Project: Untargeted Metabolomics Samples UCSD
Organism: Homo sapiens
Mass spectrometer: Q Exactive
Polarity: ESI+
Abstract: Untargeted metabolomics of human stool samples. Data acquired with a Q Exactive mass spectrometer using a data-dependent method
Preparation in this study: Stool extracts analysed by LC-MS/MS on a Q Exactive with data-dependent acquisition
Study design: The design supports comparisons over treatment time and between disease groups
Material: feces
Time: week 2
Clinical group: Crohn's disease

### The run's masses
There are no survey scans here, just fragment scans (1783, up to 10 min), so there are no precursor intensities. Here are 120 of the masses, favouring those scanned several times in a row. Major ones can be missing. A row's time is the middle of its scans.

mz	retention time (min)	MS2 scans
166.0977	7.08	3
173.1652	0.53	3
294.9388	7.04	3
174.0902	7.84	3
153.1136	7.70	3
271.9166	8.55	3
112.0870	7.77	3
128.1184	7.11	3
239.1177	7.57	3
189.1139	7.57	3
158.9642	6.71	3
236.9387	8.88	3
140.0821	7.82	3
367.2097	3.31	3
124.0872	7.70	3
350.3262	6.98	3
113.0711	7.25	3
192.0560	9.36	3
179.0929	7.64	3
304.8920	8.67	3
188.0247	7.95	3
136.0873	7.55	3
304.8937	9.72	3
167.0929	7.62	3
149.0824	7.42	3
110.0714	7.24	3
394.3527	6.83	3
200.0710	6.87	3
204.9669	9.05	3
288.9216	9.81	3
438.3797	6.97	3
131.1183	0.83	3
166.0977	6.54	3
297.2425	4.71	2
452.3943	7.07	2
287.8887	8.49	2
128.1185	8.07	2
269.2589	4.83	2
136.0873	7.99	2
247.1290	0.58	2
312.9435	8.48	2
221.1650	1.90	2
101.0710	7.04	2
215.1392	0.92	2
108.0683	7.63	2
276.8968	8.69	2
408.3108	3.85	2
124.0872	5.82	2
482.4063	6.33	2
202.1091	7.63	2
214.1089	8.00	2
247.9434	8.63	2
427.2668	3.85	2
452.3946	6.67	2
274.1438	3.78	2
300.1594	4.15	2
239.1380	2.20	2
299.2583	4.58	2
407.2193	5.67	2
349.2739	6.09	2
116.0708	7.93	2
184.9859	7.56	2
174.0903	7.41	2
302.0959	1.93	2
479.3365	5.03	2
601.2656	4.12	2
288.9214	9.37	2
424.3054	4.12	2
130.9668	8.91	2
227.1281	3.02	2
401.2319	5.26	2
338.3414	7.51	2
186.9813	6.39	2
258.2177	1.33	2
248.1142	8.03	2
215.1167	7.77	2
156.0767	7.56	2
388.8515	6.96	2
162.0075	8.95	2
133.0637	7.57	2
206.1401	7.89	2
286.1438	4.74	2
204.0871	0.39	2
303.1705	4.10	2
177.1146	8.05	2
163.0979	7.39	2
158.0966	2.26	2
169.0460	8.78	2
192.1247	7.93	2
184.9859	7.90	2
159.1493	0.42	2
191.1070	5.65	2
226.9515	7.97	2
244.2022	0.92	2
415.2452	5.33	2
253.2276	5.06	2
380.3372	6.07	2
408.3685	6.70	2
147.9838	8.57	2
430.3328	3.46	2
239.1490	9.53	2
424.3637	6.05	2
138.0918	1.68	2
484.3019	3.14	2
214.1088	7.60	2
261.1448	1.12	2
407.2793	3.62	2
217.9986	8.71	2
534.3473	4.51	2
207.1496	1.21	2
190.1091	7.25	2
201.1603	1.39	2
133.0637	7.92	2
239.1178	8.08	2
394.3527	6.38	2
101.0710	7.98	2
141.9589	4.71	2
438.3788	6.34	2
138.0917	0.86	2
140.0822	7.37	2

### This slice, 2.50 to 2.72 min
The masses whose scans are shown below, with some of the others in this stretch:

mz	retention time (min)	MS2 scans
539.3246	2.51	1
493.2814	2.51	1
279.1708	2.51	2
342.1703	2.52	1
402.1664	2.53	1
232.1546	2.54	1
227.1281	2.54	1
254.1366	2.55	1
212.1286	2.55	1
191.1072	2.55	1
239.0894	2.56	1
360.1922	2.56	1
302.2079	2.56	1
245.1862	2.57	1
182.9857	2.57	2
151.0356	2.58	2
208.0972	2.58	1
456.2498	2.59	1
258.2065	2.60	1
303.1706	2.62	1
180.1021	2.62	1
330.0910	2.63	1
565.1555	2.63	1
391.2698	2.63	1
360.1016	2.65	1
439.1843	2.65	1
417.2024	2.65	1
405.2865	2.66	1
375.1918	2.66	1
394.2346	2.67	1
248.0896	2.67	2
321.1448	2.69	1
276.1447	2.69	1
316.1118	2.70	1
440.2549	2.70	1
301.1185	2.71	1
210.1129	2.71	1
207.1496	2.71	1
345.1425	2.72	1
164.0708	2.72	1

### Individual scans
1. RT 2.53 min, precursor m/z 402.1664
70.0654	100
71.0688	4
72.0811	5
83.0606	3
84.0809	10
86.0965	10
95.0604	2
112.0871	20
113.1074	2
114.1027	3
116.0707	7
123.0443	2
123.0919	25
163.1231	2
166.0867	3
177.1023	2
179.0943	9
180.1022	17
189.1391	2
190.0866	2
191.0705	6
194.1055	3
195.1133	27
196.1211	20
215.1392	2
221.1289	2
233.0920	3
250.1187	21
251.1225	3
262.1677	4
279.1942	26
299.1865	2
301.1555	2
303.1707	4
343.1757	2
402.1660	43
Tentative formulas, best first: C20H24N3O6+, score 0.64. If right, neutral C20H23N3O6, [M+H]+. If C20H24N3O6+: assigned product ions: 303.1707 C17H23N2O3+, 250.1187 C12H16N3O3+, 195.1133 C10H15N2O2+, 191.0705 C11H11O3+, 180.1022 C10H14NO2+, 123.0919 C7H11N2+, 116.0707 C5H10NO2+, 112.0871 C5H10N3+, 86.0965 C5H12N+, 84.0809 C5H10N+, 72.0811 C4H10N+, 70.0654 C4H8N+.

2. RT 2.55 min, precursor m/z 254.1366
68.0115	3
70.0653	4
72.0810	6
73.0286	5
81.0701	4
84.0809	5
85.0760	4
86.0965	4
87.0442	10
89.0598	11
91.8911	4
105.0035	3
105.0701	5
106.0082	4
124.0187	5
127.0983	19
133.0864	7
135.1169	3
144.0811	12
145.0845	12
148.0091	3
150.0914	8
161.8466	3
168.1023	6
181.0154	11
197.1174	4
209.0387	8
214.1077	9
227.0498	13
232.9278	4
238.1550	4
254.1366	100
Composition C11H21NNaO4+; not identified further. This ion alone may not settle the call.

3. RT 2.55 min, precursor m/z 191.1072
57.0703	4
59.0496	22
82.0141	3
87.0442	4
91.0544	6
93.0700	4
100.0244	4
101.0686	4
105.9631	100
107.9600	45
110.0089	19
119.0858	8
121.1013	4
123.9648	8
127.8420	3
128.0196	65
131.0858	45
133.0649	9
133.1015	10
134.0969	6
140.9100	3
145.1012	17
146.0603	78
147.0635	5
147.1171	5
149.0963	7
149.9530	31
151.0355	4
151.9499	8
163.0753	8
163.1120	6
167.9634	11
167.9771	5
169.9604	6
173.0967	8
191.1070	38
Tentative composition C12H15O2+. Possibly formed in the source. Some main peaks are unassigned, so the spectrum may be mixed.

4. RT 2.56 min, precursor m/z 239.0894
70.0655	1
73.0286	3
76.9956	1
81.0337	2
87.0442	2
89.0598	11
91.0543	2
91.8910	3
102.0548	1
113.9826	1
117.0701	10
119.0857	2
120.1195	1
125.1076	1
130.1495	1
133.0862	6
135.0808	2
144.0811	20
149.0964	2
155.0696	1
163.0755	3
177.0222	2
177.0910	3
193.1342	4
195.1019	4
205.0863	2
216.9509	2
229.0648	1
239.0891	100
Tentative composition C10H16NaO5+. This ion alone may not settle the call.

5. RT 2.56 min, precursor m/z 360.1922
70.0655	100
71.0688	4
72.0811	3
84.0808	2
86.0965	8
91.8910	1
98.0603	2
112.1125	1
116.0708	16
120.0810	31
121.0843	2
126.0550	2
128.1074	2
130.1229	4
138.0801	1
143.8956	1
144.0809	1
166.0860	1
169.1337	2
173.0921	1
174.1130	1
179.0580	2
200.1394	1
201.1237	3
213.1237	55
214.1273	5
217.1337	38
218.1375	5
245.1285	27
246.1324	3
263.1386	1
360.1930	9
[M+H]+ of C19H25N3O4; probably Phe-Pro-Pro, NC(Cc1ccccc1)C(=O)N1CCCC1C(=O)N1CCCC1C(=O)O or a near isomer. Estimated probability 0.74. Class: Polypeptides.
Annotated peaks: m/z 360.1930 precursor | m/z 245.1285 C14H17N2O2+ | m/z 217.1337 C13H17N2O+ | m/z 213.1237 C10H17N2O3+ | m/z 120.0810 C8H10N+ | m/z 116.0708 C5H10NO2+ | m/z 86.0965 C5H12N+ | m/z 70.0655 C4H8N+

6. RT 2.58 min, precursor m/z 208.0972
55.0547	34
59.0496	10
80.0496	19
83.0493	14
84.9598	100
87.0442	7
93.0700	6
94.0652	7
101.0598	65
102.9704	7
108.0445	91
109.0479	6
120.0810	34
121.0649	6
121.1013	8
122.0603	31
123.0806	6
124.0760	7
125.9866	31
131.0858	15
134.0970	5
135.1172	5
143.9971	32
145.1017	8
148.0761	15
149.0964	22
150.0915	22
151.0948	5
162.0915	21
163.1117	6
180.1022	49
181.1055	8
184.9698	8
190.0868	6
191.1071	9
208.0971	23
Composition C11H14NO3+; not identified further. Estimated probability 0.99.
Annotated peaks: m/z 208.0971 precursor | m/z 190.0868 C11H12NO2+ (H2O lost) | m/z 180.1022 C10H14NO2+ (CO lost) | m/z 162.0915 C10H12NO+ (CH2O2 lost) | m/z 150.0915 C9H12NO+ (C2H2O2 lost) | m/z 149.0964 C10H13O+ (CHNO2 lost) | m/z 148.0761 C9H10NO+ (C2H4O2 lost) | m/z 134.0970 C9H12N+ (C2H2O3 lost) | m/z 131.0858 C10H11+ (CH3NO3 lost) | m/z 124.0760 C7H10NO+ (C4H4O2 lost) | m/z 123.0806 C8H11O+ (C3H3NO2 lost) | m/z 122.0603 C7H8NO+ (C4H6O2 lost) | m/z 121.1013 C9H13+ (C2HNO3 lost) | m/z 121.0649 C8H9O+ (C3H5NO2 lost) | m/z 120.0810 C8H10N+ (C3H4O3 lost) | m/z 108.0445 C6H6NO+ | m/z 101.0598 C5H9O2+ | m/z 94.0652 C6H8N+ | m/z 93.0700 C7H9+ | m/z 87.0442 C4H7O2+ | m/z 83.0493 C5H7O+ | m/z 80.0496 C5H6N+ | m/z 59.0496 C3H7O+ | m/z 55.0547 C4H7+
Candidates, with the chance of each: 5-[2-formyl-5-(hydroxymethyl)pyrrol-1-yl]pentanoic acid, O=Cc1ccc(CO)n1CCCCC(=O)O as [M+H-H2O]+ (in silico) 6% | CC(C)C1C(=O)OCc2ccc(C=O)n21 as [M+H]+ 6% | CC(CC(=O)O)Cn1c(C=O)ccc1CO as [M+H-H2O]+ (in silico) 3% | something else 85%

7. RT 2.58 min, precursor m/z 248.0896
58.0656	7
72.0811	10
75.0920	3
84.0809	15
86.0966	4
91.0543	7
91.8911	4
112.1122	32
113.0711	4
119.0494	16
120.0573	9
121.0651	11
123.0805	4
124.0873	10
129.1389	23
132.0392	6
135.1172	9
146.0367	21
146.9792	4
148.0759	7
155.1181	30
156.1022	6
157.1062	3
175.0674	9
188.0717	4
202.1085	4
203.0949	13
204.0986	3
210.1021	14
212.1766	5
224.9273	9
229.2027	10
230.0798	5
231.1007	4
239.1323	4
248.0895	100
Tentative composition C11H15NNaO4+. Estimated probability 0.66.
Annotated peaks: m/z 248.0895 precursor | m/z 230.0798 C11H13NNaO3+ (H2O lost) | m/z 188.0717 C11H10NO2+ | m/z 156.1022 C8H14NO2+ (C3HNaO2 lost) | m/z 148.0759 C9H10NO+ | m/z 146.0367 C9H6O2+• | m/z 135.1172 C10H15+ | m/z 123.0805 C8H11O+ | m/z 121.0651 C8H9O+ | m/z 120.0573 C8H8O+• | m/z 119.0494 C8H7O+ | m/z 112.1122 C7H14N+ | m/z 91.0543 C7H7+ | m/z 86.0966 C5H12N+ | m/z 84.0809 C5H10N+ | m/z 72.0811 C4H10N+ | m/z 58.0656 C3H8N+
Candidates for C11H15NO4 [M+Na]+, with the chance of each: Etilevodopa, CCOC(=O)C(N)Cc1ccc(O)c(O)c1 10% | N-(2-hydroxyethyl)-2-(2-methoxyphenoxy)acetamide, COc1ccccc1OCC(=O)NCCO 4% | something else 86%

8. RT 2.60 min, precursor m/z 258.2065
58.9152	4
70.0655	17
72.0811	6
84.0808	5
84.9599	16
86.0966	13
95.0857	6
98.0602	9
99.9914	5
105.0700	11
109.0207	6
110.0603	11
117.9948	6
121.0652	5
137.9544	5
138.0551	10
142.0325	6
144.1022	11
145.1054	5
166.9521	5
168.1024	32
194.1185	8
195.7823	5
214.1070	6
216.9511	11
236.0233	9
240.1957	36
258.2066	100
Likely formula C14H27NO3 ([M+H]+, ion C14H28NO3+).

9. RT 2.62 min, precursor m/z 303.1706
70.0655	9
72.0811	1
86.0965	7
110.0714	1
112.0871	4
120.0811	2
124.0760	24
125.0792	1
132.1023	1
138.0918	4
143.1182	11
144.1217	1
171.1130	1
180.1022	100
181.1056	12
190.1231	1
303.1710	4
Tentative composition C17H23N2O3+. Estimated probability 0.53.
Annotated peaks: m/z 303.1710 precursor | m/z 180.1022 C10H14NO2+ | m/z 143.1182 C7H15N2O+ | m/z 138.0918 C8H12NO+ | m/z 124.0760 C7H10NO+ | m/z 86.0965 C5H12N+ | m/z 70.0655 C4H8N+

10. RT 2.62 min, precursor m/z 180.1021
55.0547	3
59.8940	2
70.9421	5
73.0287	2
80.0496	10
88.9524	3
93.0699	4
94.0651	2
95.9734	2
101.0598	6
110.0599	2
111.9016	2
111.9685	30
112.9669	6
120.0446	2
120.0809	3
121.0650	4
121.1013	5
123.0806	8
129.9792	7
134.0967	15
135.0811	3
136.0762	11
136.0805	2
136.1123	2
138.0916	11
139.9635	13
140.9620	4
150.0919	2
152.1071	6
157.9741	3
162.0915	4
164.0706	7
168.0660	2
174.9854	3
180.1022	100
Composition C10H14NO2+; not identified further. Estimated probability 0.97.
Annotated peaks: m/z 180.1022 precursor | m/z 164.0706 C9H10NO2+ (CH4 lost) | m/z 162.0915 C10H12NO+ (H2O lost) | m/z 152.1071 C9H14NO+ (CO lost) | m/z 150.0919 C9H12NO+ (CH2O lost) | m/z 138.0916 C8H12NO+ (C2H2O lost) | m/z 136.1123 C9H14N+ (CO2 lost) | m/z 136.0762 C8H10NO+ (C2H4O lost) | m/z 135.0811 C9H11O+ (CH3NO lost) | m/z 134.0967 C9H12N+ (CH2O2 lost) | m/z 123.0806 C8H11O+ (C2H3NO lost) | m/z 121.1013 C9H13+ (CHNO2 lost) | m/z 121.0650 C8H9O+ (C2H5NO lost) | m/z 120.0809 C8H10N+ (C2H4O2 lost) | m/z 120.0446 C7H6NO+ (C3H8O lost) | m/z 110.0599 C6H8NO+ (C4H6O lost) | m/z 101.0598 C5H9O2+ (C5H5N lost) | m/z 94.0651 C6H8N+ (C4H6O2 lost) | m/z 93.0699 C7H9+ (C3H5NO2 lost) | m/z 80.0496 C5H6N+ | m/z 73.0287 C3H5O2+ | m/z 55.0547 C4H7+

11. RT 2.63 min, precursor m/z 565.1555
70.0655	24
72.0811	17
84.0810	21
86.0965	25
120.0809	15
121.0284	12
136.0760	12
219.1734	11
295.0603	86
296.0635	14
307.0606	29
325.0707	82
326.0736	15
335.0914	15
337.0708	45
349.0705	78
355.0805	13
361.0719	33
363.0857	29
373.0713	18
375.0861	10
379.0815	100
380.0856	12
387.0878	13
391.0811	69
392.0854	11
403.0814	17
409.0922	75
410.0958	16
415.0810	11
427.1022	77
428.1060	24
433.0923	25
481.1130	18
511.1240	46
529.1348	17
Mass differences fit 2 H2O to 529.1348, 3 H2O to 511.1240. Small ions: 136.0760 C8H10NO+, 120.0809 C8H10N+, 86.0965 C5H12N+, 84.0810 C5H10N+, 72.0811 C4H10N+, 70.0655 C4H8N+. Commonly read as 120.0809 (phenylalanine immonium), 86.0965 (leucine or isoleucine immonium), 84.0810 (lysine or pipecolate immonium), though other structures fit.

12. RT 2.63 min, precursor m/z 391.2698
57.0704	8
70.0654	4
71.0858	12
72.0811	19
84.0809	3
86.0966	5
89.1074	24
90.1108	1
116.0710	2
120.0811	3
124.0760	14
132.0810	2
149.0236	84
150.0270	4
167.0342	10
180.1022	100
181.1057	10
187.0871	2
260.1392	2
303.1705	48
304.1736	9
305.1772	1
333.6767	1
Small ions: 124.0760 C7H10NO+, 89.1074 C4H13N2+, 72.0811 C4H10N+, 71.0858 C5H11+, 57.0704 C4H9+.

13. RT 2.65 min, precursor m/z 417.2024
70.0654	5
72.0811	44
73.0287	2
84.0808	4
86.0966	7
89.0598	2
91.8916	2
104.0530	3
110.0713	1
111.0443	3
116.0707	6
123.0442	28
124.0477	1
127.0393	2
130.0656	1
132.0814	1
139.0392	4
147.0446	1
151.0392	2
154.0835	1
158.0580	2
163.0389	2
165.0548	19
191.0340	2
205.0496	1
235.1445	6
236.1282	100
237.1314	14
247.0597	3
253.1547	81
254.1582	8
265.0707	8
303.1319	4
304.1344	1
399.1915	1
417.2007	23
Likely formula C22H28N2O6 ([M+H]+, ion C22H29N2O6+). Estimated probability 0.96. Class: Phenols.
Annotated peaks: m/z 417.2007 precursor | m/z 265.0707 C13H13O6+ | m/z 253.1547 C13H21N2O3+ | m/z 236.1282 C13H18NO3+ | m/z 235.1445 C13H19N2O2+ | m/z 165.0548 C9H9O3+ | m/z 139.0392 C7H7O3+ | m/z 123.0442 C7H7O2+ | m/z 116.0707 C5H10NO2+ | m/z 86.0966 C5H12N+ | m/z 72.0811 C4H10N+ | m/z 70.0654 C4H8N+
Candidates for C22H28N2O6 [M+H]+, with the chance of each: O=C(CCc1ccc(O)c(O)c1)NCCCCNC(=O)CCc1ccc(O)c(O)c1 (in silico) 20% | O=C(CCc1ccc(O)cc1O)NCCCCNC(=O)CCc1ccc(O)cc1O 4% | something else 76%

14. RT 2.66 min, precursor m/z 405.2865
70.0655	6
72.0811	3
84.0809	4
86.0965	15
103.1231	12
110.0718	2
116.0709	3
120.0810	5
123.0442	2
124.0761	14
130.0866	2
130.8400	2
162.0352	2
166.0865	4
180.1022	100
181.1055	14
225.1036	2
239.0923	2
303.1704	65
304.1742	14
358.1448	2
Small ions: 124.0761 C7H10NO+, 120.0810 C8H10N+, 103.1231 C5H15N2+, 86.0965 C5H12N+, 70.0655 C4H8N+. Tentative formulas, best first: C22H37N4O3+, score 0.33.

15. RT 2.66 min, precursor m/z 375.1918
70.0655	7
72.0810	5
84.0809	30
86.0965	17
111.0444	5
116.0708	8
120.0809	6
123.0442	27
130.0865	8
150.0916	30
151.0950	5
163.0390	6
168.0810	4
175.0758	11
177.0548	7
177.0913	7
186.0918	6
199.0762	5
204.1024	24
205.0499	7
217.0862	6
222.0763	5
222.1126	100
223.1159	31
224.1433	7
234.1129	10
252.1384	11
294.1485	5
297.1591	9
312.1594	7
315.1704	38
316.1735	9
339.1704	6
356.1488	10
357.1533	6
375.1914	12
Likely formula C20H26N2O5 ([M+H]+, ion C20H27N2O5+). Estimated probability 0.77.
Annotated peaks: m/z 375.1914 precursor | m/z 339.1704 C20H23N2O3+ (2 H2O lost) | m/z 315.1704 C18H23N2O3+ (C2H4O2 lost) | m/z 312.1594 C19H22NO3+ (CH5NO2 lost) | m/z 297.1591 C18H21N2O2+ (C2H6O3 lost) | m/z 294.1485 C19H20NO2+ | m/z 252.1384 C17H18NO+ | m/z 234.1129 C13H16NO3+ | m/z 224.1433 C16H18N+ | m/z 222.1126 C12H16NO3+ | m/z 222.0763 C11H12NO4+ | m/z 217.0862 C13H13O3+ | m/z 205.0499 C11H9O4+ | m/z 204.1024 C12H14NO2+ | m/z 199.0762 C13H11O2+ | m/z 186.0918 C12H12NO+ | m/z 177.0913 C11H13O2+ | m/z 177.0548 C10H9O3+ | m/z 175.0758 C11H11O2+ | m/z 168.0810 C12H10N+ | m/z 163.0390 C9H7O3+ | m/z 150.0916 C9H12NO+ | m/z 130.0865 C6H12NO2+ | m/z 123.0442 C7H7O2+ | m/z 120.0809 C8H10N+ | m/z 116.0708 C5H10NO2+ | m/z 111.0444 C6H7O2+ | m/z 86.0965 C5H12N+ | m/z 84.0809 C5H10N+ | m/z 72.0810 C4H10N+ | m/z 70.0655 C4H8N+

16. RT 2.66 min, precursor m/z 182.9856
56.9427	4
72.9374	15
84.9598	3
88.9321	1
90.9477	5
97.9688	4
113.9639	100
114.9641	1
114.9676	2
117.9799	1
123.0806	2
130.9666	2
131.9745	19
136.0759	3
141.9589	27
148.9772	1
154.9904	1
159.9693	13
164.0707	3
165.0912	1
Likely inorganic or metal-containing ion. Estimated probability 0.80.

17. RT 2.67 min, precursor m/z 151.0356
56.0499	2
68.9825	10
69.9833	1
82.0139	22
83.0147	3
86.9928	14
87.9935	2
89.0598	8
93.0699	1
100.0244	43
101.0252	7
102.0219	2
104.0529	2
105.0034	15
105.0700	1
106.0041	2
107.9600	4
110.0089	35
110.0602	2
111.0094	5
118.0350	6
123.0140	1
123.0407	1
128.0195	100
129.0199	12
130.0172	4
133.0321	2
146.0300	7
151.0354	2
Probably not a sample metabolite as such: magnesium adduct ion, MgC5H7N2O2+. Estimated probability 0.79.

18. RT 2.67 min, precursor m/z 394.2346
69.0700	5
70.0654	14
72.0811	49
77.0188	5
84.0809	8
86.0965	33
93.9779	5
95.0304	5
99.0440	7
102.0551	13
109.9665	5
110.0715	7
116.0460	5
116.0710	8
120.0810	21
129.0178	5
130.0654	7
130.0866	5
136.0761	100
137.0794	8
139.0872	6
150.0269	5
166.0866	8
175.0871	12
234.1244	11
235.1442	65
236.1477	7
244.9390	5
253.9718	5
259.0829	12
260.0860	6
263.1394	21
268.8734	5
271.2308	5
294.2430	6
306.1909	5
Likely formula C20H31N3O5 ([M+H]+, ion C20H32N3O5+). Estimated probability 0.94.
Annotated peaks: m/z 294.2430 C18H32NO2+ (C2N2O3 lost) | m/z 263.1394 C14H19N2O3+ | m/z 235.1442 C13H19N2O2+ | m/z 234.1244 C12H16N3O2+ | m/z 175.0871 C10H11N2O+ | m/z 166.0866 C9H12NO2+ | m/z 139.0872 C7H11N2O+ | m/z 136.0761 C8H10NO+ | m/z 130.0866 C6H12NO2+ | m/z 130.0654 C9H8N+ | m/z 129.0178 C5H5O4+ | m/z 120.0810 C8H10N+ | m/z 116.0710 C5H10NO2+ | m/z 116.0460 C3H6N3O2+ | m/z 110.0715 C5H8N3+ | m/z 102.0551 C4H8NO2+ | m/z 99.0440 C5H7O2+ | m/z 86.0965 C5H12N+ | m/z 84.0809 C5H10N+ | m/z 72.0811 C4H10N+ | m/z 70.0654 C4H8N+ | m/z 69.0700 C5H9+

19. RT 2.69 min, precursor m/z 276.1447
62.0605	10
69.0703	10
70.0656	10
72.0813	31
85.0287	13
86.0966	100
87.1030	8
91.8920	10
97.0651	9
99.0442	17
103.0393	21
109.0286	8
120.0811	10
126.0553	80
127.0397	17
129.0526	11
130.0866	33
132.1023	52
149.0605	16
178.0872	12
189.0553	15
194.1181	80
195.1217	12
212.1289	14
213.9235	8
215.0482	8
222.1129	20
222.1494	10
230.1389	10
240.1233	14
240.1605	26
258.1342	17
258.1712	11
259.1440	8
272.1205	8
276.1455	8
Likely formula C12H21NO6 ([M+H]+, ion C12H22NO6+). Estimated probability 0.95. Class: Carboxylic acids and derivatives.
Annotated peaks: m/z 276.1455 precursor | m/z 258.1342 C12H20NO5+ (H2O lost) | m/z 240.1233 C12H18NO4+ (2 H2O lost) | m/z 230.1389 C11H20NO4+ (CH2O2 lost) | m/z 222.1129 C12H16NO3+ (3 H2O lost) | m/z 212.1289 C11H18NO3+ (CH2O2 + H2O lost) | m/z 194.1181 C11H16NO2+ | m/z 178.0872 C10H12NO2+ | m/z 149.0605 C9H9O2+ | m/z 132.1023 C6H14NO2+ | m/z 130.0866 C6H12NO2+ | m/z 127.0397 C6H7O3+ | m/z 126.0553 C6H8NO2+ | m/z 120.0811 C8H10N+ | m/z 109.0286 C6H5O2+ | m/z 103.0393 C4H7O3+ | m/z 99.0442 C5H7O2+ | m/z 97.0651 C6H9O+ | m/z 86.0966 C5H12N+ | m/z 85.0287 C4H5O2+ | m/z 72.0813 C4H10N+ | m/z 70.0656 C4H8N+ | m/z 69.0703 C5H9+ | m/z 62.0605 C2H8NO+
Candidates for C12H21NO6 [M+H]+, with the chance of each: CCC(C)C(NC(=O)CC(C)(O)CC(=O)O)C(=O)O (in silico) 17% | something else 83%

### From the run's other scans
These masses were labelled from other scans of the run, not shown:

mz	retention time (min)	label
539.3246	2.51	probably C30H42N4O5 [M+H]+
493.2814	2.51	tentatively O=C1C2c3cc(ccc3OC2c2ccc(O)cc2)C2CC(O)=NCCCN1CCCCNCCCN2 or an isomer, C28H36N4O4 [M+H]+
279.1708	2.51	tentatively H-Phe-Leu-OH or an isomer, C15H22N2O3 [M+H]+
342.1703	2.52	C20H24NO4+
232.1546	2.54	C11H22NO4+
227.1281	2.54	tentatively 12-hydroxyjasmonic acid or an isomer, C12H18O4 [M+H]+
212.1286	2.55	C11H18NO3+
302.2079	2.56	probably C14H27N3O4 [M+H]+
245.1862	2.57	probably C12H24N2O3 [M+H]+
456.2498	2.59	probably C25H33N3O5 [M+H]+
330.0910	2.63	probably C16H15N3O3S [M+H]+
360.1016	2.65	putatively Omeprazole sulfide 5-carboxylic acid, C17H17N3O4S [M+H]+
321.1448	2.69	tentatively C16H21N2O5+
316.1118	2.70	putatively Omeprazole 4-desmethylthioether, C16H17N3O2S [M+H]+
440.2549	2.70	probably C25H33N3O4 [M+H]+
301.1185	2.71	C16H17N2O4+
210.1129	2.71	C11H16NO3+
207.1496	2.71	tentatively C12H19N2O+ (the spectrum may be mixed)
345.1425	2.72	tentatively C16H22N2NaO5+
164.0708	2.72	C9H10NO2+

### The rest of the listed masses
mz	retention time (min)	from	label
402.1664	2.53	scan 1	no label
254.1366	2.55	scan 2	probably C11H21NNaO4+
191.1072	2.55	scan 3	tentatively C12H15O2+ (the spectrum may be mixed)
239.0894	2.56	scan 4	tentatively C10H16NaO5+
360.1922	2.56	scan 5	likely Phe-Pro-Pro or an isomer, C19H25N3O4 [M+H]+
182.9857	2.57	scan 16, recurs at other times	probably an inorganic or metal-containing ion (perhaps background, or a peak's tail)
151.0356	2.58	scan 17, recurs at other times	probably a magnesium adduct ion (perhaps background, or a peak's tail)
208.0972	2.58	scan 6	C11H14NO3+
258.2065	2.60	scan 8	probably C14H27NO3 [M+H]+
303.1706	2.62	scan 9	tentatively C17H23N2O3+
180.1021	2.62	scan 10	C10H14NO2+
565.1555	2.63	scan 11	no label
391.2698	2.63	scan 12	no label
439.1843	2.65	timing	probably [M+Na]+ of the molecule that gives 417.2024 (C22H28N2O6)
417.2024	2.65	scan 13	probably C22H28N2O6 [M+H]+
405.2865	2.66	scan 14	no label
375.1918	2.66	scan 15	probably C20H26N2O5 [M+H]+
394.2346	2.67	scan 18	probably C20H31N3O5 [M+H]+
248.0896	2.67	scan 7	tentatively C11H15NNaO4+
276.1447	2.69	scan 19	probably C12H21NO6 [M+H]+

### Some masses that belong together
- At 2.65 min, 2 masses probably come from one molecule, C22H28N2O6: 417.2024 [M+H]+ and 439.1843 [M+Na]+.